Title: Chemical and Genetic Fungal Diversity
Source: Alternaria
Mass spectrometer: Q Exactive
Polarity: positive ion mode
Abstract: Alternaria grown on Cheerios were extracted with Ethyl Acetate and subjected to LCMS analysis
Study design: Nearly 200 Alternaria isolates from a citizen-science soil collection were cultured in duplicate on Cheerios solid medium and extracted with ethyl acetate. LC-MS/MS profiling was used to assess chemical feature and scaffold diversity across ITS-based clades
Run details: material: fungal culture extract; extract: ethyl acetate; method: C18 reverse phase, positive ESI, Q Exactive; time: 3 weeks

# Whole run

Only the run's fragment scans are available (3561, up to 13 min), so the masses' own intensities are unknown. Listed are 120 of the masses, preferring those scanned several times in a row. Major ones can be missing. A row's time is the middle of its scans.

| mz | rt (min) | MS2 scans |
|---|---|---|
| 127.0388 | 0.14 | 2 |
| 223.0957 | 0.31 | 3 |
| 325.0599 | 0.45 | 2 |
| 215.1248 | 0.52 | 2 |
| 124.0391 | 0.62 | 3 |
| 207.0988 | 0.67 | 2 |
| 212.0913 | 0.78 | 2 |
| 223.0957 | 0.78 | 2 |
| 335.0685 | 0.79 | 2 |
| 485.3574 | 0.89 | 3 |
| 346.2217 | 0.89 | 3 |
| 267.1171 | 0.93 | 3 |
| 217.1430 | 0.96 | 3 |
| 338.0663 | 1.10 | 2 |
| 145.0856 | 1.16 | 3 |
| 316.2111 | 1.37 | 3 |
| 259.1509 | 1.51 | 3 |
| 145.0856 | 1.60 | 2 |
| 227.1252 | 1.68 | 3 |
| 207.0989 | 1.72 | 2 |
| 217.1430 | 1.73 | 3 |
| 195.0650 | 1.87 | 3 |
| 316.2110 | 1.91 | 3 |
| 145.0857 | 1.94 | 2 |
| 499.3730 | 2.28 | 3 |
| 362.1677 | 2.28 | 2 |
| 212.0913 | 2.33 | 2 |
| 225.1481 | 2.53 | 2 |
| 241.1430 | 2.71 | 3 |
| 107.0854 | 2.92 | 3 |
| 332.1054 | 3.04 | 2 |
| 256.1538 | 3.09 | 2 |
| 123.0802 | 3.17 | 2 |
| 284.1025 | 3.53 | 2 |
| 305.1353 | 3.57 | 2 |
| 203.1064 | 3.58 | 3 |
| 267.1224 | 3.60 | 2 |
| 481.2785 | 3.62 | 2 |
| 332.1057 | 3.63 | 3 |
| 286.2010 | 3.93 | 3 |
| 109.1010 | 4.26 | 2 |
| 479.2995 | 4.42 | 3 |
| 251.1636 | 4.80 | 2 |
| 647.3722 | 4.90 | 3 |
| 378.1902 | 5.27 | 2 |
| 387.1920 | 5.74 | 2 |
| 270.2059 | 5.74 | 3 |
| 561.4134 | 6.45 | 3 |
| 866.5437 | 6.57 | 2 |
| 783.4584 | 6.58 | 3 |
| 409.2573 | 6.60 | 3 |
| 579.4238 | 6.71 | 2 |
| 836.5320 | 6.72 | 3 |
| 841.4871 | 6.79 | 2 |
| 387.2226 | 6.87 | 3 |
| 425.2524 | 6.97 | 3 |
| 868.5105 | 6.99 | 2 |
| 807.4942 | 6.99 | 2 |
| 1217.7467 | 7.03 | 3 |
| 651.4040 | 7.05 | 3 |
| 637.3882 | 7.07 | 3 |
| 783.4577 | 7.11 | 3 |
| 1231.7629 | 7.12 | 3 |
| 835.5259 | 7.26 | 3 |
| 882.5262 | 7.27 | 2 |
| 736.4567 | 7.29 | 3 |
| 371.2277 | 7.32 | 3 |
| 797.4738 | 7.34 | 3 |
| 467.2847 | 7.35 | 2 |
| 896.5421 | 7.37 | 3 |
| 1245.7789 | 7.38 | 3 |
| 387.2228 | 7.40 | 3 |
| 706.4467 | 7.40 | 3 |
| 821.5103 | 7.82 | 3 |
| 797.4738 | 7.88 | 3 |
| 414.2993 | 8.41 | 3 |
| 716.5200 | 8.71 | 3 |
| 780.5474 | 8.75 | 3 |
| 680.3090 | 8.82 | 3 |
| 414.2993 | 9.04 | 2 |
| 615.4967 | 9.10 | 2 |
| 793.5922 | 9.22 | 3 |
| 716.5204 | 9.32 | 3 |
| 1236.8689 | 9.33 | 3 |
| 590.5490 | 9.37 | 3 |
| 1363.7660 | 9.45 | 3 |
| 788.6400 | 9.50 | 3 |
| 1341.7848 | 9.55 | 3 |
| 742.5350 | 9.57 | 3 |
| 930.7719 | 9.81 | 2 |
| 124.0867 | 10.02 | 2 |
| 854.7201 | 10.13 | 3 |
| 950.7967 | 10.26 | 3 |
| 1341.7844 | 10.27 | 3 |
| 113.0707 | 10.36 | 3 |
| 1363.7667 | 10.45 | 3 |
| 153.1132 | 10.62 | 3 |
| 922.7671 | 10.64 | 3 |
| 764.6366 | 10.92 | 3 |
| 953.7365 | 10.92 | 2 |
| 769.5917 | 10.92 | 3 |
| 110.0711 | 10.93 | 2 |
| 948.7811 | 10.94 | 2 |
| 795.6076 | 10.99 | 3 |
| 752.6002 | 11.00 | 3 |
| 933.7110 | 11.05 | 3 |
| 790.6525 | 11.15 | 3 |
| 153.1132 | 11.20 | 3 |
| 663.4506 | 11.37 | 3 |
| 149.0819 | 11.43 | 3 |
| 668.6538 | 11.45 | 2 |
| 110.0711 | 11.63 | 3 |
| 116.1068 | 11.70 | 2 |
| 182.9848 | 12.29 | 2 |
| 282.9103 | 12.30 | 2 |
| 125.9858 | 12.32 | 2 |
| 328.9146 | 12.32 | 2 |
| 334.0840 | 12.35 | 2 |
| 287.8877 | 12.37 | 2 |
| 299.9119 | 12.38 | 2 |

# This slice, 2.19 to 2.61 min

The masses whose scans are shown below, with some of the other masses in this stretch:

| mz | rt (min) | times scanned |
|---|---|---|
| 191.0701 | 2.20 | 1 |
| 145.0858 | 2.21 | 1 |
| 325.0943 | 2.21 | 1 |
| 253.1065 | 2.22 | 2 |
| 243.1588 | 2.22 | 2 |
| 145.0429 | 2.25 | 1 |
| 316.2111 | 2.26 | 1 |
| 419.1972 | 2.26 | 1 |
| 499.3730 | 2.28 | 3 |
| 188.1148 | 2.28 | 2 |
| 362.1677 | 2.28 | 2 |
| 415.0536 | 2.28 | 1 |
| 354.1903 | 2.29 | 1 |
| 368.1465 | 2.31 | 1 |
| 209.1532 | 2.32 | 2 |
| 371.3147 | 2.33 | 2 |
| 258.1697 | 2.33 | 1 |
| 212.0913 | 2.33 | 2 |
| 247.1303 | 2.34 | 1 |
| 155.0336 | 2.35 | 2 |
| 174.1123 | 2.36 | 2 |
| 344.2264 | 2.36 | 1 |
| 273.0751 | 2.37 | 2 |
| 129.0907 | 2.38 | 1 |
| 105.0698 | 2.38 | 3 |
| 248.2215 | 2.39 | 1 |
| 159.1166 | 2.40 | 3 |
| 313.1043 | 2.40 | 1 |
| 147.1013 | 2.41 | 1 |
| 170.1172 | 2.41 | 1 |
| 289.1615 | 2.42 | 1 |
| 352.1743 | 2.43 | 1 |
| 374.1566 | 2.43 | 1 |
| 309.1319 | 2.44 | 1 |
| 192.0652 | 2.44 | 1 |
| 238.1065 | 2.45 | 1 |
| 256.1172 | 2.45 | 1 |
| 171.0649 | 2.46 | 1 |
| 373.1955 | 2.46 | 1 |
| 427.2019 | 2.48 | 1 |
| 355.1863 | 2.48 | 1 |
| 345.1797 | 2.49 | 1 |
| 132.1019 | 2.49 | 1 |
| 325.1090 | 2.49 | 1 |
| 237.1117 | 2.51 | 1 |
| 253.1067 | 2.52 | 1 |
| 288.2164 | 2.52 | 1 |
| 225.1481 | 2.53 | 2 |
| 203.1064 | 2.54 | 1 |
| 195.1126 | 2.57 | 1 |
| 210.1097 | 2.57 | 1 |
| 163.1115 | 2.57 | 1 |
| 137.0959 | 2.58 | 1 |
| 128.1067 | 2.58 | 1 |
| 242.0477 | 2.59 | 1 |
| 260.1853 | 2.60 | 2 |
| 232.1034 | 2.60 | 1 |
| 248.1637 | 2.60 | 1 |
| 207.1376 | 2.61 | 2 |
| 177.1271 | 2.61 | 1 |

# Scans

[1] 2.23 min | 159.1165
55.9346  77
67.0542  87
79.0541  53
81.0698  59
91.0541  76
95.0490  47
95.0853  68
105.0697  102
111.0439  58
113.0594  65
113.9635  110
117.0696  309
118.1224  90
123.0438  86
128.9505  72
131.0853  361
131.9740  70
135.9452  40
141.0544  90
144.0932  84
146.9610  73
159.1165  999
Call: Composition C12H15+; not identified further. Possibly formed in the source.
Assigned peaks: 159.1165 C12H15+ (precursor); 144.0932 C11H12+•; 131.0853 C10H11+ (loss of C2H4); 117.0696 C9H9+ (loss of C3H6); 105.0697 C8H9+ (loss of C4H6); 95.0853 C7H11+ (loss of C5H4); 91.0541 C7H7+ (loss of C5H8); 81.0698 C6H9+ (loss of C6H6); 79.0541 C6H7+ (loss of C6H8); 67.0542 C5H7+ (loss of C7H8)

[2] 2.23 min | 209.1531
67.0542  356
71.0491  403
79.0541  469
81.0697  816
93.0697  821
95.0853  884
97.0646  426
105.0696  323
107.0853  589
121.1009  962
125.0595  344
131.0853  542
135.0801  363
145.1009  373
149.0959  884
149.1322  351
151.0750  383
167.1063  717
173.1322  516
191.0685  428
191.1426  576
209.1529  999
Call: Composition C13H21O2+; not identified further.
Assigned peaks: 209.1529 C13H21O2+ (precursor); 191.1426 C13H19O+ (loss of H2O); 173.1322 C13H17+ (loss of 2 H2O); 167.1063 C10H15O2+ (loss of C3H6); 151.0750 C9H11O2+ (loss of C4H10); 149.1322 C11H17+ (loss of C2H4O2); 149.0959 C10H13O+ (loss of C3H8O); 145.1009 C11H13+; 135.0801 C9H11O+ (loss of C4H10O); 131.0853 C10H11+; 125.0595 C7H9O2+ (loss of C6H12); 107.0853 C8H11+ (loss of C5H10O2); 105.0696 C8H9+ (loss of C5H12O2); 97.0646 C6H9O+ (loss of C7H12O); 95.0853 C7H11+ (loss of C6H10O2); 93.0697 C7H9+ (loss of C6H12O2); 81.0697 C6H9+ (loss of C7H12O2); 79.0541 C6H7+ (loss of C7H14O2); 71.0491 C4H7O+ (loss of C9H14O); 67.0542 C5H7+ (loss of C8H14O2)

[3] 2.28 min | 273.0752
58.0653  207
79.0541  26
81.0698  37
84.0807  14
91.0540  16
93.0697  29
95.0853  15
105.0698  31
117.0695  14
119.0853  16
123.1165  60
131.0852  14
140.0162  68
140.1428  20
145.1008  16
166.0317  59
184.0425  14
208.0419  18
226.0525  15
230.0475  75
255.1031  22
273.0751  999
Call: Best ion formula, uncertain: C15H13O5+. A better scan would help confirm this.

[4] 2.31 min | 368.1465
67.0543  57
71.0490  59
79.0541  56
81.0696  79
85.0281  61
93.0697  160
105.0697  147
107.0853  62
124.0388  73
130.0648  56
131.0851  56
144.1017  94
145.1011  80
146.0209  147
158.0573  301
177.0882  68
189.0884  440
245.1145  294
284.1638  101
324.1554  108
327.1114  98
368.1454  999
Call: Ion C19H23NNaO5+, likely [M+Na]+ of C19H23NO5; structure open.
Assigned peaks: 368.1454 C19H23NNaO5+ (precursor); 324.1554 C18H23NNaO3+ (loss of CO2); 284.1638 C18H22NO2+ (loss of CHNaO3); 245.1145 C13H18NaO3+ (loss of C6H5NO2); 189.0884 C10H14NaO2+ (loss of C9H9NO3); 177.0882 C9H14NaO2+ (loss of C10H9NO3); 158.0573 C8H9NNaO+; 146.0209 C6H5NNaO2+; 145.1011 C11H13+; 144.1017 C7H14NO2+; 131.0851 C10H11+; 130.0648 C9H8N+; 124.0388 C6H6NO2+; 107.0853 C8H11+; 105.0697 C8H9+; 93.0697 C7H9+; 85.0281 C4H5O2+; 81.0696 C6H9+; 79.0541 C6H7+; 71.0490 C4H7O+; 67.0543 C5H7+

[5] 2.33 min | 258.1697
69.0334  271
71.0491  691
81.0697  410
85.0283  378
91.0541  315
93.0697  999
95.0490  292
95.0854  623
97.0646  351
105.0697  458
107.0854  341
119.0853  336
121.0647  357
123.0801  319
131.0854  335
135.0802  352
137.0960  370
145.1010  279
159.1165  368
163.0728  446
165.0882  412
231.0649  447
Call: Ion C13H24NO4+, likely [M+NH4]+ of C13H20O4; structure open.
Assigned peaks: 159.1165 C12H15+; 145.1010 C11H13+; 137.0960 C9H13O+ (loss of C4H11NO3); 135.0802 C9H11O+; 131.0854 C10H11+; 123.0801 C8H11O+ (loss of C5H13NO3); 121.0647 C8H9O+; 119.0853 C9H11+; 107.0854 C8H11+ (loss of C5H13NO4); 105.0697 C8H9+; 97.0646 C6H9O+ (loss of C7H15NO3); 95.0854 C7H11+ (loss of C6H13NO4); 95.0490 C6H7O+ (loss of C7H17NO3); 93.0697 C7H9+ (loss of C6H15NO4); 91.0541 C7H7+; 85.0283 C4H5O2+ (loss of C9H19NO2); 81.0697 C6H9+ (loss of C7H15NO4); 71.0491 C4H7O+ (loss of C9H17NO3); 69.0334 C4H5O+ (loss of C9H19NO3)

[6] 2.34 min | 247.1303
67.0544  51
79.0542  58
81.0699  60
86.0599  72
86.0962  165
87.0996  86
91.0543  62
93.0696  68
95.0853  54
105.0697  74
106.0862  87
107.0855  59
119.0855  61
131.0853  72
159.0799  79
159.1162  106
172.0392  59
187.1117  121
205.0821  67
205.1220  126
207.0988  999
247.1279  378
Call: Fragments with one fitting formula: 159.1162 C12H15+, 119.0855 C9H11+, 107.0855 C8H11+, 106.0862 C4H12NO2+, 105.0697 C8H9+, 95.0853 C7H11+, 93.0696 C7H9+, 91.0543 C7H7+, 86.0962 C5H12N+, 86.0599 C4H8NO+, 81.0699 C6H9+, 79.0542 C6H7+, 67.0544 C5H7+.

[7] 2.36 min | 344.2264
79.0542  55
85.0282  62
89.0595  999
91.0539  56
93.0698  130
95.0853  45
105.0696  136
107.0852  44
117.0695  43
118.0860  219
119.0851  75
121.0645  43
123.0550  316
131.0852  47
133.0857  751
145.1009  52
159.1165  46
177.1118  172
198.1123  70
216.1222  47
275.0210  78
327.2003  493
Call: Composition C14H34NO8+; not identified further. Likely class: Organooxygen compounds.
Assigned peaks: 327.2003 C14H31O8+ (loss of NH3); 177.1118 C8H17O4+; 159.1165 C12H15+; 145.1009 C11H13+; 133.0857 C6H13O3+; 131.0852 C10H11+; 121.0645 C8H9O+; 119.0851 C9H11+; 117.0695 C9H9+; 107.0852 C8H11+; 105.0696 C8H9+; 95.0853 C7H11+; 93.0698 C7H9+; 91.0539 C7H7+; 89.0595 C4H9O2+; 85.0282 C4H5O2+; 79.0542 C6H7+

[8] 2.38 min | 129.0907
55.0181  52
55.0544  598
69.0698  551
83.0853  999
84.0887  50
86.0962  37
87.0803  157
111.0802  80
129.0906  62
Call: Composition C7H13O2+; not identified further. Likely class: Lactones.
Assigned peaks: 129.0906 C7H13O2+ (precursor); 111.0802 C7H11O+ (loss of H2O); 87.0803 C5H11O+ (loss of C2H2O); 83.0853 C6H11+ (loss of CH2O2); 69.0698 C5H9+ (loss of C2H4O2); 55.0544 C4H7+ (loss of C3H6O2); 55.0181 C3H3O+ (loss of C4H10O)

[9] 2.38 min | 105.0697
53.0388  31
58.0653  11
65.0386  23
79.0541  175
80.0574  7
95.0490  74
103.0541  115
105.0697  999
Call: Composition C8H9+; not identified further.
Assigned peaks: 105.0697 C8H9+ (precursor); 79.0541 C6H7+ (loss of C2H2); 65.0386 C5H5+ (loss of C3H4); 53.0388 C4H5+ (loss of C4H4)

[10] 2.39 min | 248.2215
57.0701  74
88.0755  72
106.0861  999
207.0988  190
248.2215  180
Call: Ion C13H30NO3+, likely [M+H]+ of C13H29NO3; structure open. Likely class: Organonitrogen compounds.
Assigned peaks: 248.2215 C13H30NO3+ (precursor); 106.0861 C4H12NO2+ (loss of C9H18O); 88.0755 C4H10NO+ (loss of C9H20O2); 57.0701 C4H9+ (loss of C9H21NO3)

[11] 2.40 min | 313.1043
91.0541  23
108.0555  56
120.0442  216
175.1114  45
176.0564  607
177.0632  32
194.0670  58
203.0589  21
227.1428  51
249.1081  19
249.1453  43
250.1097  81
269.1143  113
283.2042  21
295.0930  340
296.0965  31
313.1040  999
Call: [M+H]+ of C14H12N6O3. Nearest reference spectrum Pteroic acid, Nc1nc(=O)c2nc(CNc3ccc(C(=O)O)cc3)cnc2[nH]1; the fit is partial, so an isomer is as likely. Compound class: Pteridines and derivatives.
Assigned peaks: 313.1040 C14H13N6O3+ (precursor); 295.0930 C14H11N6O2+ (loss of H2O); 269.1143 C13H13N6O+ (loss of CO2); 194.0670 C7H8N5O2+ (loss of C7H5NO); 176.0564 C7H6N5O+ (loss of C7H7NO2); 120.0442 C7H6NO+ (loss of C7H7N5O2); 108.0555 C5H6N3+

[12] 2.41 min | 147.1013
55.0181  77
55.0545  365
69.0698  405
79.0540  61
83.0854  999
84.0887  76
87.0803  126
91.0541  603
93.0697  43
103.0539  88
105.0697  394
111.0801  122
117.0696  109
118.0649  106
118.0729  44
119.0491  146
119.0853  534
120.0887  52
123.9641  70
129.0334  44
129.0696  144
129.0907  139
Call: Ion C7H15O3+, likely [M+H]+ of C7H14O3; structure open.
Structure candidates for C7H14O3 [M+H]+, most likely first: 7-hydroxyheptanoic acid, O=C(O)CCCCCCO 12%; not listed 88%
Assigned peaks: 129.0907 C7H13O2+ (loss of H2O); 111.0801 C7H11O+ (loss of 2 H2O); 93.0697 C7H9+ (loss of 3 H2O); 87.0803 C5H11O+ (loss of C2H4O2); 83.0854 C6H11+ (loss of CH2O2 + H2O); 79.0540 C6H7+; 69.0698 C5H9+ (loss of C2H6O3); 55.0545 C4H7+ (loss of C3H8O3); 55.0181 C3H3O+

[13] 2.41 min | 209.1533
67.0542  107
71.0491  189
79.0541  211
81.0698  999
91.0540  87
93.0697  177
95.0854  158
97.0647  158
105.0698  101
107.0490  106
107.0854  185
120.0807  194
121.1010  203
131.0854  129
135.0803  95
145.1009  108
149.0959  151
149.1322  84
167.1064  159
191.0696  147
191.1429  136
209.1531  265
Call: The ion is best explained as C13H21O2+.
Assigned peaks: 209.1531 C13H21O2+ (precursor); 191.1429 C13H19O+ (loss of H2O); 167.1064 C10H15O2+ (loss of C3H6); 149.1322 C11H17+ (loss of C2H4O2); 149.0959 C10H13O+ (loss of C3H8O); 145.1009 C11H13+; 135.0803 C9H11O+ (loss of C4H10O); 131.0854 C10H11+; 107.0854 C8H11+ (loss of C5H10O2); 107.0490 C7H7O+ (loss of C6H14O); 105.0698 C8H9+ (loss of C5H12O2); 97.0647 C6H9O+ (loss of C7H12O); 95.0854 C7H11+ (loss of C6H10O2); 93.0697 C7H9+ (loss of C6H12O2); 91.0540 C7H7+ (loss of C6H14O2); 81.0698 C6H9+ (loss of C7H12O2); 79.0541 C6H7+ (loss of C7H14O2); 71.0491 C4H7O+ (loss of C9H14O); 67.0542 C5H7+ (loss of C8H14O2)

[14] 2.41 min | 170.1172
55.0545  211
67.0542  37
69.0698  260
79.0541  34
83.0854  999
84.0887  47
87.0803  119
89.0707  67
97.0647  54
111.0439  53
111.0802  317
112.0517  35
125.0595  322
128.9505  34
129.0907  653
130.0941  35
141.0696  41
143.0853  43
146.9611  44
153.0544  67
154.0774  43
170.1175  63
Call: Composition C9H16NO2+; not identified further.
Assigned peaks: 170.1175 C9H16NO2+ (precursor); 129.0907 C7H13O2+ (loss of C2H3N); 125.0595 C7H9O2+ (loss of C2H7N); 111.0802 C7H11O+ (loss of C2H5NO); 111.0439 C6H7O2+ (loss of C3H9N); 97.0647 C6H9O+ (loss of C3H7NO); 87.0803 C5H11O+ (loss of C4H5NO); 83.0854 C6H11+ (loss of C3H5NO2); 69.0698 C5H9+ (loss of C4H7NO2); 55.0545 C4H7+ (loss of C5H9NO2)

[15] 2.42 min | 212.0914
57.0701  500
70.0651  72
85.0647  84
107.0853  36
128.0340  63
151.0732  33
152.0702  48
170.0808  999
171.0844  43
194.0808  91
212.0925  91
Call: Composition C10H14NO4+; not identified further.
Assigned peaks: 212.0925 C10H14NO4+ (precursor); 194.0808 C10H12NO3+ (loss of H2O); 170.0808 C8H12NO3+ (loss of C2H2O); 152.0702 C8H10NO2+ (loss of C2H4O2); 128.0340 C5H6NO3+ (loss of C5H8O); 85.0647 C5H9O+ (loss of C5H5NO3); 70.0651 C4H8N+ (loss of C6H6O4); 57.0701 C4H9+ (loss of C6H5NO4)

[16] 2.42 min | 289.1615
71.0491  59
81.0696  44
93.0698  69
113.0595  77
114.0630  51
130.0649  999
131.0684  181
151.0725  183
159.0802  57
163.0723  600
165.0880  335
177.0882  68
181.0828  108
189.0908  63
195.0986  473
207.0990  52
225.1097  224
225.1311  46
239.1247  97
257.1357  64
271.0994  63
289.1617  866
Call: Ion C10H21N6O4+, likely [M+H]+ of C10H20N6O4; structure open. Likely class: Organooxygen compounds. A better scan would help confirm this.
Structure candidates for C10H20N6O4 [M+H]+, most likely first: COCN(CO)c1nc(N)nc(N(COC)COC)n1 41%; COCNc1nc(NCOC)nc(N(CO)COC)n1 11%; not listed 48%
Assigned peaks: 289.1617 C10H21N6O4+ (precursor); 257.1357 C9H17N6O3+ (loss of CH4O); 239.1247 C9H15N6O2+; 225.1097 C8H13N6O2+; 207.0990 C8H11N6O+; 195.0986 C7H11N6O+; 177.0882 C7H9N6+; 113.0595 C6H9O2+ (loss of C4H12N6O2); 81.0696 C6H9+; 71.0491 C4H7O+

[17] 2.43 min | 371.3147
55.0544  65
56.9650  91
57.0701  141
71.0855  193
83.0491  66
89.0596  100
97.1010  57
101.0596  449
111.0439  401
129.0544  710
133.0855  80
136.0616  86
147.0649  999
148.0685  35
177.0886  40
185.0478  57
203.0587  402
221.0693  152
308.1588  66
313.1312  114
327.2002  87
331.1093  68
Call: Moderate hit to Di(2-ethylhexyl) adipate, CCCCC(CC)COC(=O)CCCCC(=O)OCC(CC)CCCC; C22H42O4 as [M+H]+. The formula is firmer than the structure. Class: Lipids and lipid-like molecules / Fatty Acyls.
Assigned peaks: 147.0649 C6H11O4+; 129.0544 C6H9O3+; 111.0439 C6H7O2+; 101.0596 C5H9O2+; 71.0855 C5H11+; 57.0701 C4H9+; 55.0544 C4H7+

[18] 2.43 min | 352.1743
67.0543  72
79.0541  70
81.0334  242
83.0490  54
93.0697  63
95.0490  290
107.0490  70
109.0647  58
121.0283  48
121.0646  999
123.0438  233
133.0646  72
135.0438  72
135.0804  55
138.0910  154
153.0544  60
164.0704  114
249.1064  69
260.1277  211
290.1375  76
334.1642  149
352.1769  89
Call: Ion C18H26NO6+, likely [M+H]+ of C18H25NO6; structure open. Likely class: Phenols.
Structure candidates for C18H25NO6 [M+H]+, most likely first: CC(O)C(O)C(O)C(O)C=CC=CC(=O)NCCc1ccc(O)cc1 (in silico) 21%; not listed 79%
Assigned peaks: 352.1769 C18H26NO6+ (precursor); 334.1642 C18H24NO5+ (loss of H2O); 290.1375 C16H20NO4+ (loss of C2H6O2); 260.1277 C15H18NO3+ (loss of C3H8O3); 164.0704 C9H10NO2+ (loss of C9H16O4); 153.0544 C8H9O3+ (loss of C10H17NO3); 138.0910 C8H12NO+; 135.0804 C9H11O+; 135.0438 C8H7O2+; 133.0646 C9H9O+; 123.0438 C7H7O2+; 121.0646 C8H9O+; 121.0283 C7H5O2+; 109.0647 C7H9O+; 107.0490 C7H7O+; 95.0490 C6H7O+; 93.0697 C7H9+; 83.0490 C5H7O+; 81.0334 C5H5O+; 79.0541 C6H7+; 67.0543 C5H7+

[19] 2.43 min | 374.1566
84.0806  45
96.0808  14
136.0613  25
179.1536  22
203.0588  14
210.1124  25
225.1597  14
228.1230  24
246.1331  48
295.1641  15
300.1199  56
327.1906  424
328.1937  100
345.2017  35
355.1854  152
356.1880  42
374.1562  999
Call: Elutes with scan 18, and together they fit one molecule, C18H25NO6, as [M+H]+ there and [M+Na]+ here. The ion is then C18H25NNaO6+.

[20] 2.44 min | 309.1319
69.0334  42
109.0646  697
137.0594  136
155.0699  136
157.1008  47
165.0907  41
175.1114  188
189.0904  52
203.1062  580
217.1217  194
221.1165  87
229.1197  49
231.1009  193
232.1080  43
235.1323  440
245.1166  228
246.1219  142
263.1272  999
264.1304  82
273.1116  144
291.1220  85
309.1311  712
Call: Ion C16H21O6+, likely [M+H]+ of C16H20O6; structure open.
Assigned peaks: 309.1311 C16H21O6+ (precursor); 291.1220 C16H19O5+ (loss of H2O); 273.1116 C16H17O4+ (loss of 2 H2O); 263.1272 C15H19O4+ (loss of CH2O2); 245.1166 C15H17O3+ (loss of CH2O2 + H2O); 235.1323 C14H19O3+ (loss of C2H2O3); 231.1009 C14H15O3+ (loss of C2H6O3); 221.1165 C13H17O3+ (loss of C3H4O3); 217.1217 C14H17O2+ (loss of C2H4O4); 203.1062 C13H15O2+ (loss of C3H6O4); 189.0904 C12H13O2+ (loss of C4H8O4); 175.1114 C12H15O+ (loss of C4H6O5); 165.0907 C10H13O2+ (loss of C6H8O4); 157.1008 C12H13+ (loss of C4H8O6); 155.0699 C8H11O3+ (loss of C8H10O3); 137.0594 C8H9O2+ (loss of C8H12O4); 109.0646 C7H9O+; 69.0334 C4H5O+

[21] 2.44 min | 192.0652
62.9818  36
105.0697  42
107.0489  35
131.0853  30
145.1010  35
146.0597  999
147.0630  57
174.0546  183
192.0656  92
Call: Likely (2-oxo-2,3-dihydro-1H-indol-3-yl)acetic acid, O=C(O)CC1C(O)=Nc2ccccc21 (C10H9NO3, [M+H]+). Likely class: Indoles and derivatives.
Structure candidates for C10H9NO3 [M+H]+, most likely first: (2-oxo-2,3-dihydro-1H-indol-3-yl)acetic acid, O=C(O)CC1C(O)=Nc2ccccc21 75%; 4-hydroxy-1,2-dihydroquinoline-2-carboxylic acid, O=C(O)C1C=C(O)c2ccccc2N1 3%; not listed 22%
Assigned peaks: 192.0656 C10H10NO3+ (precursor); 174.0546 C10H8NO2+ (loss of H2O); 146.0597 C9H8NO+ (loss of CH2O2); 105.0697 C8H9+ (loss of C2HNO3)

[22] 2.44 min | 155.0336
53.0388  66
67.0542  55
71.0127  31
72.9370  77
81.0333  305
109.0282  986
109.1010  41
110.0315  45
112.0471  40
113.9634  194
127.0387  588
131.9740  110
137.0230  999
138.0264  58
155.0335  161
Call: Ion C7H7O4+, likely [M+H]+ of C7H6O4; structure open.
Assigned peaks: 155.0335 C7H7O4+ (precursor); 137.0230 C7H5O3+ (loss of H2O); 127.0387 C6H7O3+ (loss of CO); 109.0282 C6H5O2+ (loss of CH2O2); 81.0333 C5H5O+ (loss of C2H2O3); 67.0542 C5H7+ (loss of C2O4); 53.0388 C4H5+ (loss of C3H2O4)

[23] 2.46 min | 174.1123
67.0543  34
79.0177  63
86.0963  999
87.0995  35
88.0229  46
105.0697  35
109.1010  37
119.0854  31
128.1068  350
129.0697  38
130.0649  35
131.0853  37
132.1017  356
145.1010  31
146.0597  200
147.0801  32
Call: Level 3: C8H15NO3 | [M+H]+ | N-acetyl-l-leucine or isomer | CC(=O)NC(CC(C)C)C(=O)O. Belongs to Carboxylic acids and derivatives.
Assigned peaks: 132.1017 C6H14NO2+ (loss of C2H2O); 128.1068 C7H14NO+ (loss of CH2O2); 86.0963 C5H12N+ (loss of C3H4O3)

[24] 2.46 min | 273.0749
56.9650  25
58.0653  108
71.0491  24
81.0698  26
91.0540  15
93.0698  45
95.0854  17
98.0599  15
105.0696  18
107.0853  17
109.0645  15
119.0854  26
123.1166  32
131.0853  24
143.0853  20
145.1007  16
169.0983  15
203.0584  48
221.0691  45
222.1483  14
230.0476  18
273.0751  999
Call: Best ion formula, uncertain: C15H13O5+. A better scan would help confirm this.

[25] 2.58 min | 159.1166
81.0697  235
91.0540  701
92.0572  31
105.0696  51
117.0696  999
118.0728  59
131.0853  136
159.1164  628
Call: Composition C12H15+; not identified further.
Assigned peaks: 159.1164 C12H15+ (precursor); 131.0853 C10H11+ (loss of C2H4); 117.0696 C9H9+ (loss of C3H6); 105.0696 C8H9+ (loss of C4H6); 91.0540 C7H7+ (loss of C5H8); 81.0697 C6H9+ (loss of C6H6)

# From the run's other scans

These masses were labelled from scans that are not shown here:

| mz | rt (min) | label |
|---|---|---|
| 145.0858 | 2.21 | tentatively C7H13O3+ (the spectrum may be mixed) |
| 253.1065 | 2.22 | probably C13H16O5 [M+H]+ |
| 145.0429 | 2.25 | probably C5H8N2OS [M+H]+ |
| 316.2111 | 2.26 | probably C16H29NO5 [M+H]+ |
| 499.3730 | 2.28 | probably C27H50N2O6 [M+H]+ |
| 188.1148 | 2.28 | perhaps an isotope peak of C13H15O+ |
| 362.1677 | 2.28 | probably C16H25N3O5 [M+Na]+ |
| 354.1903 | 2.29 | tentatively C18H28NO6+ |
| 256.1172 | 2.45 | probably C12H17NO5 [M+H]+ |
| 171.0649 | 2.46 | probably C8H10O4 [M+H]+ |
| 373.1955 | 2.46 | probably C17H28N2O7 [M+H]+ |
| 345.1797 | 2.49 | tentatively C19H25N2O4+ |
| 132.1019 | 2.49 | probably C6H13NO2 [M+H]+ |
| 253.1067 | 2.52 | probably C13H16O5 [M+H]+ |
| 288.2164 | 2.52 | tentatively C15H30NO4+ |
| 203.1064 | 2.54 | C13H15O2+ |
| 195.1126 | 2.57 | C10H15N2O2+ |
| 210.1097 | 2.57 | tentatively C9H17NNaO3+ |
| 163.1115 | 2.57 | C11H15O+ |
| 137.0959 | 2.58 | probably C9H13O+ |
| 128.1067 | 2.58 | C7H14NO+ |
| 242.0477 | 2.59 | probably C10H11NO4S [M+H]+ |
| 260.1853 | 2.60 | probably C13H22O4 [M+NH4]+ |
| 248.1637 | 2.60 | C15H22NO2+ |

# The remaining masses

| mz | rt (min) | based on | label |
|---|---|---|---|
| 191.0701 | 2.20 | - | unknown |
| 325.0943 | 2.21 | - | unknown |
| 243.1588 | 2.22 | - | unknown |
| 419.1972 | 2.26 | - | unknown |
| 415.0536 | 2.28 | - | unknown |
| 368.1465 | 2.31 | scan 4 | probably C19H23NO5 [M+Na]+ |
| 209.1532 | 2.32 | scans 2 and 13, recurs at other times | C13H21O2+ (perhaps background, or a peak's tail) |
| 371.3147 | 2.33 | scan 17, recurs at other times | tentatively Di(2-ethylhexyl) adipate or an isomer, C22H42O4 [M+H]+, usually a lab contaminant (perhaps background, or a peak's tail) |
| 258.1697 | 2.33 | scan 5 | probably C13H20O4 [M+NH4]+ |
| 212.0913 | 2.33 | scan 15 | C10H14NO4+ |
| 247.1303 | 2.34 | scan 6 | unknown |
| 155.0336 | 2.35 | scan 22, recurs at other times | probably C7H6O4 [M+H]+ (perhaps background, or a peak's tail) |
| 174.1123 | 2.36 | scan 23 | tentatively N-acetyl-l-leucine or an isomer, C8H15NO3 [M+H]+ |
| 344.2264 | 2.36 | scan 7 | C14H34NO8+ |
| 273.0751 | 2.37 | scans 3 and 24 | tentatively C15H13O5+ |
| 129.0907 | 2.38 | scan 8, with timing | probably [M+H-H2O]+ of the molecule that gives 147.1013 (C7H14O3) |
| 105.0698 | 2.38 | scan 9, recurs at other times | C8H9+ (perhaps background, or a peak's tail) |
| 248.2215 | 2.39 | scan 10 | probably C13H29NO3 [M+H]+ |
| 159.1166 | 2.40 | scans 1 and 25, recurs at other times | probably C12H15+ (perhaps background, or a peak's tail) |
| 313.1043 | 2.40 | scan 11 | tentatively Pteroic acid or an isomer, C14H12N6O3 [M+H]+ |
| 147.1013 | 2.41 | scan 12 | probably C7H14O3 [M+H]+ |
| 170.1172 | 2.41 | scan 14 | C9H16NO2+ |
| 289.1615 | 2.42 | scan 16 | probably C10H20N6O4 [M+H]+ |
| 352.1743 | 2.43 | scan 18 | probably C18H25NO6 [M+H]+ |
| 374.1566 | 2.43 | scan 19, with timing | probably [M+Na]+ of the molecule that gives 352.1743 (C18H25NO6) |
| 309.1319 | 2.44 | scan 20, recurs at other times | probably C16H20O6 [M+H]+ (perhaps background, or a peak's tail) |
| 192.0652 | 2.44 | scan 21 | likely (2-oxo-2,3-dihydro-1H-indol-3-yl)acetic acid, C10H9NO3 [M+H]+ |
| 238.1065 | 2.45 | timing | probably [M+H-H2O]+ of the molecule that gives 256.1172 (C12H17NO5) |
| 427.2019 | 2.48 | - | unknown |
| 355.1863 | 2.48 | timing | probably [M+H-H2O]+ of the molecule that gives 373.1955 (C17H28N2O7) |
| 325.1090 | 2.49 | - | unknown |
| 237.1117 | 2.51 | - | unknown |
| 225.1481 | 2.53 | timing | probably [M+H-H2O]+ of the molecule that gives 260.1853 (C13H22O4) |
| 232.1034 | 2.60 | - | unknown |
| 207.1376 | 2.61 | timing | probably [M+H-2H2O]+ of the molecule that gives 260.1853 (C13H22O4) |
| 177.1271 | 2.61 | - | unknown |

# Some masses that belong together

- At 2.41 min, 2 masses probably come from one molecule, C7H14O3: 147.1013 [M+H]+ and 129.0907 [M+H-H2O]+.
- At 2.43 min, 2 masses probably come from one molecule, C18H25NO6: 352.1743 [M+H]+ and 374.1566 [M+Na]+.
- At 2.45 min, 2 masses probably come from one molecule, C12H17NO5: 256.1172 [M+H]+ and 238.1065 [M+H-H2O]+.
- At 2.46 min, 2 masses probably come from one molecule, C17H28N2O7: 373.1955 [M+H]+ and 355.1863 [M+H-H2O]+.
- At 2.60 min, 3 masses probably come from one molecule, C13H22O4: 260.1853 [M+NH4]+, 225.1481 [M+H-H2O]+ and 207.1376 [M+H-2H2O]+.